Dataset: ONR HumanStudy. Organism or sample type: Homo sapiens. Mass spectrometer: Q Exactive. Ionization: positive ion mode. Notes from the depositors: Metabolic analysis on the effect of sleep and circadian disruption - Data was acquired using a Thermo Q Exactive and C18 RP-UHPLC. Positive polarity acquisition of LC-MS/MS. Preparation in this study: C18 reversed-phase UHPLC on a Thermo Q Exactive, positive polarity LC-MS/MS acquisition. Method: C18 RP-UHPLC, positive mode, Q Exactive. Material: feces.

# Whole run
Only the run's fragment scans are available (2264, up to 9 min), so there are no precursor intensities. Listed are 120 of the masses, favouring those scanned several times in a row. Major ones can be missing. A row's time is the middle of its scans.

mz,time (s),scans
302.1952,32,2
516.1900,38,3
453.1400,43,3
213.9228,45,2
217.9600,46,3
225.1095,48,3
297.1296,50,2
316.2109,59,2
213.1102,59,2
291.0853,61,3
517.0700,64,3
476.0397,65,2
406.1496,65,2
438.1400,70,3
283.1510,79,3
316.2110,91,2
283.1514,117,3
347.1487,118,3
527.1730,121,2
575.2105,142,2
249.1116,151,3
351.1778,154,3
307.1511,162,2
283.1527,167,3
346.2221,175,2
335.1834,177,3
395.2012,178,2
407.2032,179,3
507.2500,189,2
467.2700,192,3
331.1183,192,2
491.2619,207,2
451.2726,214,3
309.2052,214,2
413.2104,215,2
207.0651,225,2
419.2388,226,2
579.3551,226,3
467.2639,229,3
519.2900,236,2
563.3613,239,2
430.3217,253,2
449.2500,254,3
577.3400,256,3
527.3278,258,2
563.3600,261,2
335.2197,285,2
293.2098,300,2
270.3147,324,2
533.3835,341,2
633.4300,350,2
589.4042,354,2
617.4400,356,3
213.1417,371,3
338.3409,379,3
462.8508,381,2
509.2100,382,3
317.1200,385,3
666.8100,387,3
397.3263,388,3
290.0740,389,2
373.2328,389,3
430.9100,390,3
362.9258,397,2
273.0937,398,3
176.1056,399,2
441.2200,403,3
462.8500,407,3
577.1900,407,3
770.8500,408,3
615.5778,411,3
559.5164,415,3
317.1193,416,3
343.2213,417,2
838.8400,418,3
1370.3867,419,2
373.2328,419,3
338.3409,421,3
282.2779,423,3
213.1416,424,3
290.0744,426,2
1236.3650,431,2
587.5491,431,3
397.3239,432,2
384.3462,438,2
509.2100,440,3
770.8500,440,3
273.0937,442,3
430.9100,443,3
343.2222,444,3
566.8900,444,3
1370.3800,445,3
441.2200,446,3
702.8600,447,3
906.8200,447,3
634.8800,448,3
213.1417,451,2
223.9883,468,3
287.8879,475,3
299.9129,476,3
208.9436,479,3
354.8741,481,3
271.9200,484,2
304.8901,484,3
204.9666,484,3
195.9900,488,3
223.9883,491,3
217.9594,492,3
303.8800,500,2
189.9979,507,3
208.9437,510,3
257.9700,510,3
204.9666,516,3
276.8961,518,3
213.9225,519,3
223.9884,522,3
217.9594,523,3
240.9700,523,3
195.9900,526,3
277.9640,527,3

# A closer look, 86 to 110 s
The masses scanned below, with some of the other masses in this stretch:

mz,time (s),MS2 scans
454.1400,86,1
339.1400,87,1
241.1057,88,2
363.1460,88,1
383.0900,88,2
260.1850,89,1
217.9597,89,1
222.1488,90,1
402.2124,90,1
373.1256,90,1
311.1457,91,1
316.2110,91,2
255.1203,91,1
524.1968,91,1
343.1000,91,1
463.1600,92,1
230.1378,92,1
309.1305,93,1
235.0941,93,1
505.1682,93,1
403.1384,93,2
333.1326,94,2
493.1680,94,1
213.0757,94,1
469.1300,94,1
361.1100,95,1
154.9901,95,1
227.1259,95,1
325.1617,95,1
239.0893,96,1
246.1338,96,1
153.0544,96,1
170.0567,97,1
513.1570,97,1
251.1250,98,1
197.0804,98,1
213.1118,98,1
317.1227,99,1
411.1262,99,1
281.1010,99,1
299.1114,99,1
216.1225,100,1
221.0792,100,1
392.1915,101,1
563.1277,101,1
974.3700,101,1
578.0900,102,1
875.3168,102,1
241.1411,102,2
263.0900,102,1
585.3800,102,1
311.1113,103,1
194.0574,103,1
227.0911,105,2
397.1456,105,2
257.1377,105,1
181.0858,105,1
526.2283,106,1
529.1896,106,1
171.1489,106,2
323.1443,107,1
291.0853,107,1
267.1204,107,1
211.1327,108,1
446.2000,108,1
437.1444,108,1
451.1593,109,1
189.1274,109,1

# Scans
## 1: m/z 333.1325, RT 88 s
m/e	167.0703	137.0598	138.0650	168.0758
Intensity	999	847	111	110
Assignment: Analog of Epiafzelechin Trimethyl Ether (COc1ccc(C2Oc3cc(OC)cc(OC)c3CC2O)cc1); mass difference +15.9949, +O. So [M+H]+ of C18H20O6. Probably an extra oxygen (hydroxylated or oxidized form); the site is not known. Treat the relationship as a lead only.
Peak assignments: 137.0598 C8H9O2+; 167.0703 C9H11O3+

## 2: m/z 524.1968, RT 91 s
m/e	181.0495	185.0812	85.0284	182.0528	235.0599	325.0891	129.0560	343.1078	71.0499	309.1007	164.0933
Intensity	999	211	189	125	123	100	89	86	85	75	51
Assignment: Likely formula C21H30O14 ([M+NH4]+, ion C21H34NO14+). Confidence 0.81.
Peak assignments: 71.0499 C4H7O+; 85.0284 C4H5O2+; 129.0560 C6H9O3+; 164.0933 C6H14NO4+; 181.0495 C9H9O4+; 185.0812 C9H13O4+; 235.0599 C12H11O5+

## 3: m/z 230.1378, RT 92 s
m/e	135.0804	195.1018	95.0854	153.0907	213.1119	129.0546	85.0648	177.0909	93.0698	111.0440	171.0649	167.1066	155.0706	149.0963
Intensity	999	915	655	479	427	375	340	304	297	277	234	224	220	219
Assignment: Composition C11H20NO4+; not identified further. Confidence 1.00.
Peak assignments: 85.0648 C5H9O+; 93.0698 C7H9+; 95.0854 C7H11+; 111.0440 C6H7O2+; 129.0546 C6H9O3+; 135.0804 C9H11O+; 149.0963 C10H13O+; 153.0907 C9H13O2+ loss of C2H7NO2; 155.0706 C8H11O3+ loss of C3H9NO; 167.1066 C10H15O2+ loss of CH5NO2; 171.0649 C8H11O4+ loss of C3H9N; 177.0909 C11H13O2+ loss of 2 H2O + NH3; 195.1018 C11H15O3+ loss of H2O + NH3; 213.1119 C11H17O4+ loss of NH3

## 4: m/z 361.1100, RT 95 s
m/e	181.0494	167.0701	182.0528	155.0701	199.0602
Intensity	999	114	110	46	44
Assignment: Likely formula C15H20O10 ([M+H]+, ion C15H21O10+). Confidence 0.99.
Peak assignments: 155.0701 C8H11O3+; 167.0701 C9H11O3+; 181.0494 C9H9O4+; 199.0602 C9H11O5+
Structure candidates for C15H20O10 [M+H]+, most likely first: COc1cc(C(=O)OCC2OC(O)C(O)C(O)C2O)cc(OC)c1O, p=32%; COc1cc(C(=O)C2(O)OC(CO)C(O)C(O)C2O)cc(OC)c1O, p=5%; COc1cc(C(=O)OCC(O)C(O)C(O)C(O)C=O)cc(OC)c1O (in silico), p=3%; not listed, p=60%

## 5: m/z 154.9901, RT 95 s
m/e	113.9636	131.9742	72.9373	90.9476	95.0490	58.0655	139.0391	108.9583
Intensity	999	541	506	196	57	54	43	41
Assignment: Likely inorganic or metal-containing ion. Confidence 0.80.

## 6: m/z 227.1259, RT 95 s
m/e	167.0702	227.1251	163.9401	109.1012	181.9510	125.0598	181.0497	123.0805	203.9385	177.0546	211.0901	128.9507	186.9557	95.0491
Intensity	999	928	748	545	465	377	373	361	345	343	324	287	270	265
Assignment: Tentative composition C12H19O4+. A better scan would help confirm this. Confidence 0.80.
Peak assignments: 95.0491 C6H7O+; 109.1012 C8H13+; 125.0598 C7H9O2+; 167.0702 C9H11O3+ loss of C3H8O; 227.1251 C12H19O4+ (precursor)

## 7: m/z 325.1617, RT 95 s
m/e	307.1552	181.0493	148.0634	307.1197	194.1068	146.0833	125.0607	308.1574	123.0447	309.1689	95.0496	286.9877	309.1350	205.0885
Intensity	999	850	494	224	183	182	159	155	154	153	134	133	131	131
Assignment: Unassigned.

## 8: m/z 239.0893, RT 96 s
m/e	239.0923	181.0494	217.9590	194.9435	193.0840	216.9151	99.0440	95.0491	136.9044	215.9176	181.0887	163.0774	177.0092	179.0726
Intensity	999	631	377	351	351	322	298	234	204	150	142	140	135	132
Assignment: Losses from the precursor: CH2O2 to 193.0840.

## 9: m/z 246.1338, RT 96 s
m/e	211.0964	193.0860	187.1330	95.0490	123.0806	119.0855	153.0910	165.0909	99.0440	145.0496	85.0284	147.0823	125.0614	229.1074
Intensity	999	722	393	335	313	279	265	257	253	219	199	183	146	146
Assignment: Likely formula C11H16O5 ([M+NH4]+, ion C11H20NO5+). Confidence 0.96.
Peak assignments: 85.0284 C4H5O2+; 95.0490 C6H7O+; 99.0440 C5H7O2+; 119.0855 C9H11+; 145.0496 C6H9O4+; 153.0910 C9H13O2+ loss of C2H7NO3; 165.0909 C10H13O2+; 187.1330 C10H19O3+ loss of CHNO2; 193.0860 C11H13O3+ loss of 2 H2O + NH3; 211.0964 C11H15O4+ loss of H2O + NH3; 229.1074 C11H17O5+ loss of NH3

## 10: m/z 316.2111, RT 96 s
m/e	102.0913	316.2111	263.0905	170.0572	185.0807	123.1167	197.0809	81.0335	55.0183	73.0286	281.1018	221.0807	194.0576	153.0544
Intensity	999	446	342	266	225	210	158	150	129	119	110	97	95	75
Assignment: Tentative composition C16H30NO5+. A better scan would help confirm this. Confidence 0.74.
Peak assignments: 55.0183 C3H3O+; 73.0286 C3H5O2+; 81.0335 C5H5O+; 102.0913 C5H12NO+; 123.1167 C9H15+; 153.0544 C8H9O3+; 185.0807 C9H13O4+; 316.2111 C16H30NO5+ (precursor)

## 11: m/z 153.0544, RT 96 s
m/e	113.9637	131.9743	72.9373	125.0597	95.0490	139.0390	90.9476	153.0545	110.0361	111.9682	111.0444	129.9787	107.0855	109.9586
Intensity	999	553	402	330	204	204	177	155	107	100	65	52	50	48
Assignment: Likely formula C8H8O3 ([M+H]+, ion C8H9O3+). Some main peaks are unassigned, so the spectrum may be mixed.

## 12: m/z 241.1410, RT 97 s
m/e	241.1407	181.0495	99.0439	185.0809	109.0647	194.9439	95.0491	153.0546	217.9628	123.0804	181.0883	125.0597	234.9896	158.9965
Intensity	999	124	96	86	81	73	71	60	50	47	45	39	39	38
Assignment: Composition C13H21O4+; not identified further. A better scan would help confirm this. Confidence 0.93.
Peak assignments: 95.0491 C6H7O+; 99.0439 C5H7O2+; 109.0647 C7H9O+; 125.0597 C7H9O2+; 153.0546 C8H9O3+ loss of C5H12O; 185.0809 C9H13O4+ loss of C4H8; 241.1407 C13H21O4+ (precursor)
Structure candidates for C13H20O4 [M+H]+, most likely first: tridecane-2,5,8,11-tetrone, CCC(=O)CCC(=O)CCC(=O)CCC(C)=O, p=8%; tridecane-2,5,8,12-tetrone, CC(=O)CCCC(=O)CCC(=O)CCC(C)=O, p=5%; tridecane-2,5,9,12-tetrone, CC(=O)CCC(=O)CCCC(=O)CCC(C)=O, p=5%; not listed, p=82%

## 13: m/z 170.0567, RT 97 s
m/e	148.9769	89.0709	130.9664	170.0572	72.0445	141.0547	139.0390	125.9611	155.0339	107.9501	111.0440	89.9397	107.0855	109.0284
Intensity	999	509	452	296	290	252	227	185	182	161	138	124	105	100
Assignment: Low-mass fragments fit 72.0445 C3H6NO+.

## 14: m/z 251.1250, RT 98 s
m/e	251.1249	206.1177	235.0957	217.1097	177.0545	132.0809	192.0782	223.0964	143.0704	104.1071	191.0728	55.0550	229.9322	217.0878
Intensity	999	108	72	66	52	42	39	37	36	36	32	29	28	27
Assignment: Tentative composition C12H20NaO4+. A better scan would help confirm this.

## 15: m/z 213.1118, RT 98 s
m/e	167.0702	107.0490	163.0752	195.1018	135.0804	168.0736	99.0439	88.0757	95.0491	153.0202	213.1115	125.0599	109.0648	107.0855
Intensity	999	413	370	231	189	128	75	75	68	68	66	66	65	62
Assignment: Tentatively 4-(3-hydroxypropyl)-2,6-dimethoxyphenol, COc1cc(CCCO)cc(OC)c1O (C11H16O4, [M+H]+). Confidence 0.66.
Peak assignments: 95.0491 C6H7O+; 99.0439 C5H7O2+; 107.0490 C7H7O+; 107.0855 C8H11+; 109.0648 C7H9O+; 125.0599 C7H9O2+ loss of C4H8O2; 135.0804 C9H11O+ loss of C2H6O3; 163.0752 C10H11O2+; 167.0702 C9H11O3+ loss of C2H6O; 195.1018 C11H15O3+ loss of H2O; 213.1115 C11H17O4+ (precursor)
Structure candidates for C11H16O4 [M+H]+, most likely first: 4-(3-hydroxypropyl)-2,6-dimethoxyphenol, COc1cc(CCCO)cc(OC)c1O, p=66%; not listed, p=34%

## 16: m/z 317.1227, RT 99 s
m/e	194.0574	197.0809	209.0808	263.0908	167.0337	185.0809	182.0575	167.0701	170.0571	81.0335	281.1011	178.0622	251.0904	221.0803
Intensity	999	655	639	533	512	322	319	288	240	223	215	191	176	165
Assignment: Likely formula C14H20O8 ([M+H]+, ion C14H21O8+). Confidence 0.95.
Peak assignments: 81.0335 C5H5O+; 167.0337 C8H7O4+; 167.0701 C9H11O3+; 185.0809 C9H13O4+; 197.0809 C10H13O4+; 209.0808 C11H13O4+; 221.0803 C12H13O4+; 251.0904 C13H15O5+; 263.0908 C14H15O5+ loss of 3 H2O; 281.1011 C14H17O6+ loss of 2 H2O

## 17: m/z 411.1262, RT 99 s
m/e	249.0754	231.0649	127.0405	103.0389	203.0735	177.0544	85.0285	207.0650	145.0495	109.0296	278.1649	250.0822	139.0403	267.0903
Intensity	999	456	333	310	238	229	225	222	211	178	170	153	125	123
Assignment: Composition C19H23O10+; not identified further. Confidence 0.96.
Peak assignments: 85.0285 C4H5O2+; 103.0389 C4H7O3+; 109.0296 C6H5O2+; 127.0405 C6H7O3+; 139.0403 C7H7O3+; 145.0495 C6H9O4+; 177.0544 C10H9O3+; 207.0650 C11H11O4+; 231.0649 C13H11O4+; 249.0754 C13H13O5+

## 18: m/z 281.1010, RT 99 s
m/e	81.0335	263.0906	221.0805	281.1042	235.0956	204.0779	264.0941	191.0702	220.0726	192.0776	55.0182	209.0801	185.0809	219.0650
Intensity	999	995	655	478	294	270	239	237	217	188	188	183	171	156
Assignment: Comes out with scan 16, and the two masses fit one molecule, C14H20O8, as [M+H]+ there and [M+H-2H2O]+ here. The ion is then C14H17O6+.
Peak assignments: 55.0182 C3H3O+; 81.0335 C5H5O+; 185.0809 C9H13O4+ loss of C5H4O2; 191.0702 C11H11O3+ loss of C3H6O3; 209.0801 C11H13O4+ loss of C3H4O2; 219.0650 C12H11O4+ loss of C2H6O2; 221.0805 C12H13O4+ loss of C2H4O2; 235.0956 C13H15O4+ loss of CH2O2; 263.0906 C14H15O5+ loss of H2O; 281.1042 C14H17O6+ (precursor)

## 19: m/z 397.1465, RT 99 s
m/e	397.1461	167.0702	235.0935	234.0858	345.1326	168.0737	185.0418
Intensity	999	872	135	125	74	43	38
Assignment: [M+Na]+ of C17H26O9; a weak lead is Dihydrosyringin, COc1cc(CCCO)cc(OC)c1OC1OC(CO)C(O)C(O)C1O or something close to it. Confidence 0.51.
Peak assignments: 167.0702 C9H11O3+; 185.0418 C6H10NaO5+; 235.0935 C11H16NaO4+; 397.1461 C17H26NaO9+ (precursor)
Structure candidates for C17H26O9 [M+Na]+, most likely first: Dihydrosyringin, COc1cc(CCCO)cc(OC)c1OC1OC(CO)C(O)C(O)C1O, p=41%; not listed, p=59%

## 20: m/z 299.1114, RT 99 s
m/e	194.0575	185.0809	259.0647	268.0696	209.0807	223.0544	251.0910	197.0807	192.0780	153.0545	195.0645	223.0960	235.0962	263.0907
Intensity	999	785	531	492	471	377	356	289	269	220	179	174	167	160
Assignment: Composition C14H19O7+; not identified further. Confidence 0.98.
Peak assignments: 153.0545 C8H9O3+; 185.0809 C9H13O4+; 195.0645 C10H11O4+; 197.0807 C10H13O4+; 209.0807 C11H13O4+ loss of C3H6O3; 223.0960 C12H15O4+ loss of C2H4O3; 235.0962 C13H15O4+ loss of CH2O2 + H2O; 251.0910 C13H15O5+ loss of CH4O2; 263.0907 C14H15O5+ loss of 2 H2O

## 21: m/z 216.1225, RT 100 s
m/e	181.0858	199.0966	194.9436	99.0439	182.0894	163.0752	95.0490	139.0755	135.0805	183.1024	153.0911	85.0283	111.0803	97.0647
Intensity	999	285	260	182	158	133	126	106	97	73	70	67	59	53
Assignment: Likely formula C10H14O4 ([M+NH4]+, ion C10H18NO4+). Confidence 0.96.
Peak assignments: 85.0283 C4H5O2+; 95.0490 C6H7O+; 97.0647 C6H9O+; 99.0439 C5H7O2+; 111.0803 C7H11O+; 135.0805 C9H11O+; 139.0755 C8H11O2+ loss of C2H7NO2; 153.0911 C9H13O2+ loss of CH5NO2; 163.0752 C10H11O2+ loss of 2 H2O + NH3; 181.0858 C10H13O3+ loss of H2O + NH3; 199.0966 C10H15O4+ loss of NH3
Structure candidates for C10H14O4 [M+NH4]+, most likely first: 1-(2-methyl-5-oxooxolan-2-yl)pentane-1,4-dione, CC(=O)CCC(=O)C1(C)CCC(=O)O1, p=15%; 5-methyl-5-[(5-oxooxolan-2-yl)methyl]oxolan-2-one, CC1(CC2CCC(=O)O2)CCC(=O)O1, p=3%; not listed, p=82%

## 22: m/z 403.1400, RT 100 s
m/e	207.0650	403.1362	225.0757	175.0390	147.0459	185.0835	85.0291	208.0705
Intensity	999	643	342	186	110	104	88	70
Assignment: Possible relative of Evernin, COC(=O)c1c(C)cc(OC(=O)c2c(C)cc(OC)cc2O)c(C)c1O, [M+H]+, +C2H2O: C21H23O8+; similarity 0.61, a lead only. Low-mass fragments fit 85.0291 C4H5O2+.

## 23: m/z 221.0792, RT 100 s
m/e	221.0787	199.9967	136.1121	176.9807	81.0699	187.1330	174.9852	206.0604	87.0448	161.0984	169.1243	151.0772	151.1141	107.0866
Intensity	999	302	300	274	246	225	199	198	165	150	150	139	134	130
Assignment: Comes out with scan 21, and together they fit one molecule, C10H14O4, as [M+NH4]+ there and [M+Na]+ here. That would make the ion C10H14NaO4+.

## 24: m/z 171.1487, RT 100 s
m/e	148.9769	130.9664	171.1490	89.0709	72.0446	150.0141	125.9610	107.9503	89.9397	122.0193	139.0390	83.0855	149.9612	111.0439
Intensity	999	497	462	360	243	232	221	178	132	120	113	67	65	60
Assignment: Tentative composition C9H19N2O+. Some main peaks are unassigned, so the spectrum may be mixed.

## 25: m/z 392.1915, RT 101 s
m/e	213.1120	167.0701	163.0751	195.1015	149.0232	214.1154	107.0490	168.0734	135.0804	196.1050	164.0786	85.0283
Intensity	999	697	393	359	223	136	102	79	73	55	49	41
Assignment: Comes out with scan 19, and together they fit one molecule, C17H26O9, as [M+Na]+ there and [M+NH4]+ here. [M+NH4]+ of C17H26O9; a weak lead is Dihydrosyringin, COc1cc(CCCO)cc(OC)c1OC1OC(CO)C(O)C(O)C1O or something close to it. Confidence 0.62. Class: Organooxygen compounds.
Peak assignments: 85.0283 C4H5O2+; 107.0490 C7H7O+; 135.0804 C9H11O+; 149.0232 C8H5O3+; 163.0751 C10H11O2+; 167.0701 C9H11O3+; 195.1015 C11H15O3+; 213.1120 C11H17O4+

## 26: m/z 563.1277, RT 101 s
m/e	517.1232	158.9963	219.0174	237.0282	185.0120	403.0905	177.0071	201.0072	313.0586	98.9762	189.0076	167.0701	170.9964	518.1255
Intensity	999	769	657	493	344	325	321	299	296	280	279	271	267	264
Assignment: Candidate ion formulas, none certain: C19H33O15P2+, score 0.12. Losses from the precursor: CH2O2 to 517.1232.

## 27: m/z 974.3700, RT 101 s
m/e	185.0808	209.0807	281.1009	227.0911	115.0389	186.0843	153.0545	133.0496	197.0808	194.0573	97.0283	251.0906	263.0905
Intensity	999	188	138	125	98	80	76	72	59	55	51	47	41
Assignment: Tentative composition C40H64NO26+. Confidence 0.67.
Peak assignments: 97.0283 C5H5O2+; 115.0389 C5H7O3+; 133.0496 C5H9O4+; 153.0545 C8H9O3+; 185.0808 C9H13O4+; 197.0808 C10H13O4+; 209.0807 C11H13O4+; 227.0911 C11H15O5+; 251.0906 C13H15O5+; 263.0905 C14H15O5+; 281.1009 C14H17O6+

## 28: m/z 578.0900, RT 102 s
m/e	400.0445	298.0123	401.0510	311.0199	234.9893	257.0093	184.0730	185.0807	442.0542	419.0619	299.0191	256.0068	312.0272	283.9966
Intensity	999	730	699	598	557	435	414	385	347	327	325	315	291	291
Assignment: Candidate ion formulas, none certain: C28H20NO13+, score 0.16.

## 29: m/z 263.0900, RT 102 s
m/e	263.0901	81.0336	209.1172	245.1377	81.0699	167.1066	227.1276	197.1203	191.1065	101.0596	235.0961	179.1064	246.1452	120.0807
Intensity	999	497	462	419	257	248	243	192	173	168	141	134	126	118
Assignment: Losses from the precursor: CO to 235.0961.

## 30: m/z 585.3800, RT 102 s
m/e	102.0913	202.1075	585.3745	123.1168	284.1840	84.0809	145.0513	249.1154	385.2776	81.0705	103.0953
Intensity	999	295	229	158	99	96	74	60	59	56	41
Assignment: Low-mass fragments fit 84.0809 C5H10N+, 81.0705 C6H9+.

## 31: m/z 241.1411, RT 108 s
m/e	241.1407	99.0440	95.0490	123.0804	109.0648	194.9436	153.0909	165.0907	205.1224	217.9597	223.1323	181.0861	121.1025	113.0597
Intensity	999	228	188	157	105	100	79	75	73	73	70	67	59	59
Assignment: Composition C13H21O4+; not identified further. Confidence 0.99.
Peak assignments: 95.0490 C6H7O+; 99.0440 C5H7O2+; 109.0648 C7H9O+; 113.0597 C6H9O2+; 121.1025 C9H13+; 153.0909 C9H13O2+ loss of C4H8O2; 165.0907 C10H13O2+ loss of C3H8O2; 181.0861 C10H13O3+ loss of C3H8O; 205.1224 C13H17O2+ loss of 2 H2O; 223.1323 C13H19O3+ loss of H2O; 241.1407 C13H21O4+ (precursor)
Structure candidates for C13H20O4 [M+H]+, most likely first: tridecane-2,5,8,11-tetrone, CCC(=O)CCC(=O)CCC(=O)CCC(C)=O, p=9%; tridecane-2,5,8,12-tetrone, CC(=O)CCCC(=O)CCC(=O)CCC(C)=O, p=6%; tridecane-2,5,9,12-tetrone, CC(=O)CCC(=O)CCCC(=O)CCC(C)=O, p=6%; not listed, p=79%

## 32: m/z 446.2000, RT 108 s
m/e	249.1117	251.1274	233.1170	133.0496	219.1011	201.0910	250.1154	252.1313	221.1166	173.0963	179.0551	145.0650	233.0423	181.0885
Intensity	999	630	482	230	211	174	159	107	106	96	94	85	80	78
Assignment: Likely formula C20H28O10 ([M+NH4]+, ion C20H32NO10+). Confidence 0.78.
Peak assignments: 133.0496 C5H9O4+; 145.0650 C10H9O+; 173.0963 C12H13O+; 179.0551 C6H11O6+; 201.0910 C13H13O2+; 219.1011 C13H15O3+; 221.1166 C13H17O3+; 233.0423 C12H9O5+; 233.1170 C14H17O3+; 249.1117 C14H17O4+; 251.1274 C14H19O4+

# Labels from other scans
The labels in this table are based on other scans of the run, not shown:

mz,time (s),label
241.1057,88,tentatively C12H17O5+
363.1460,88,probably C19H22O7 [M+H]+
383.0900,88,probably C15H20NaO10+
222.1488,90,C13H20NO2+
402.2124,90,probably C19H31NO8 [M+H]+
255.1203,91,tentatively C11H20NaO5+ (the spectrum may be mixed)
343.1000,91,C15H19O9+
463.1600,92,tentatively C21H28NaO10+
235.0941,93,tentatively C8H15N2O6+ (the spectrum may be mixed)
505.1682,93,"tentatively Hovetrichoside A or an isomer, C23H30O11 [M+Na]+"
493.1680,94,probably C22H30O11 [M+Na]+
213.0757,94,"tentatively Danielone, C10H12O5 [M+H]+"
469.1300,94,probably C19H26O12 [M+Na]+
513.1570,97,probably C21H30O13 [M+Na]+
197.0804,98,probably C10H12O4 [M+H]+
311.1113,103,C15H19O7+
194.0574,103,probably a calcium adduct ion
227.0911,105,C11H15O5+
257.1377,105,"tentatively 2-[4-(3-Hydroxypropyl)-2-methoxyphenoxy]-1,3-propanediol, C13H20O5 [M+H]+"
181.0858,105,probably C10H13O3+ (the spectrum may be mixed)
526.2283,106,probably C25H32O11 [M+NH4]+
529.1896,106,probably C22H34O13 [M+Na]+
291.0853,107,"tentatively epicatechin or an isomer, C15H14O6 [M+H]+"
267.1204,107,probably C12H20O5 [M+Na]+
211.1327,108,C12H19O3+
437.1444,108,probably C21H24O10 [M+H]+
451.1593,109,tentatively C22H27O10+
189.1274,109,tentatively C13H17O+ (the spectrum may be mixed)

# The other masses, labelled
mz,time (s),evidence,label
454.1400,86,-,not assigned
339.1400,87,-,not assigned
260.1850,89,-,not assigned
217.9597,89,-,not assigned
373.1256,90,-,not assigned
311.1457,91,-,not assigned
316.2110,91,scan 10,tentatively C16H30NO5+
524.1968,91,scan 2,probably C21H30O14 [M+NH4]+
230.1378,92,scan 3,C11H20NO4+
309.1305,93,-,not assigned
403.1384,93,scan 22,not assigned
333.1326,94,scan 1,probably C18H20O6 [M+H]+
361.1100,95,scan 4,probably C15H20O10 [M+H]+
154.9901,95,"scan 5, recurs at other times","probably an inorganic or metal-containing ion (perhaps background, or a peak's tail)"
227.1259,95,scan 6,tentatively C12H19O4+
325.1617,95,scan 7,not assigned
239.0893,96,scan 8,not assigned
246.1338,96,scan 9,probably C11H16O5 [M+NH4]+
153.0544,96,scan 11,probably C8H8O3 [M+H]+ (the spectrum may be mixed)
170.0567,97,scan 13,not assigned
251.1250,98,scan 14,tentatively C12H20NaO4+
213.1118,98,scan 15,"tentatively 4-(3-hydroxypropyl)-2,6-dimethoxyphenol, C11H16O4 [M+H]+"
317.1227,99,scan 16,probably C14H20O8 [M+H]+
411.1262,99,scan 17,C19H23O10+
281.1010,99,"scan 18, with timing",probably [M+H-2H2O]+ of the molecule that gives 317.1227 (C14H20O8)
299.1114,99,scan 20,C14H19O7+
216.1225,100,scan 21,probably C10H14O4 [M+NH4]+
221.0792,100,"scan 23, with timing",probably [M+Na]+ of the molecule that gives 216.1225 (C10H14O4)
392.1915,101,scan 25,"tentatively Dihydrosyringin or an isomer, C17H26O9 [M+NH4]+"
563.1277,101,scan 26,not assigned
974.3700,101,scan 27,tentatively C40H64NO26+
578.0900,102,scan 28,not assigned
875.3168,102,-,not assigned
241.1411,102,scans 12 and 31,probably C13H21O4+
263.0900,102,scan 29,not assigned
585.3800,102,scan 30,not assigned
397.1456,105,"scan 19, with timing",probably [M+Na]+ of the molecule that gives 392.1915 (tentatively Dihydrosyringin or an isomer)
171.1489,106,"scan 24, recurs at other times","tentatively C9H19N2O+ (the spectrum may be mixed) (perhaps background, or a peak's tail)"
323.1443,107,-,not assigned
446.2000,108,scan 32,probably C20H28O10 [M+NH4]+

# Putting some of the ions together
- At 99 s, 2 masses probably come from one molecule, C14H20O8: 317.1227 [M+H]+ and 281.1010 [M+H-2H2O]+.
- At 100 s, 2 masses probably come from one molecule, C10H14O4: 216.1225 [M+NH4]+ and 221.0792 [M+Na]+.
- At 101 s, 2 masses probably come from one molecule, tentatively Dihydrosyringin or an isomer (C17H26O9): 392.1915 [M+NH4]+ and 397.1456 [M+Na]+.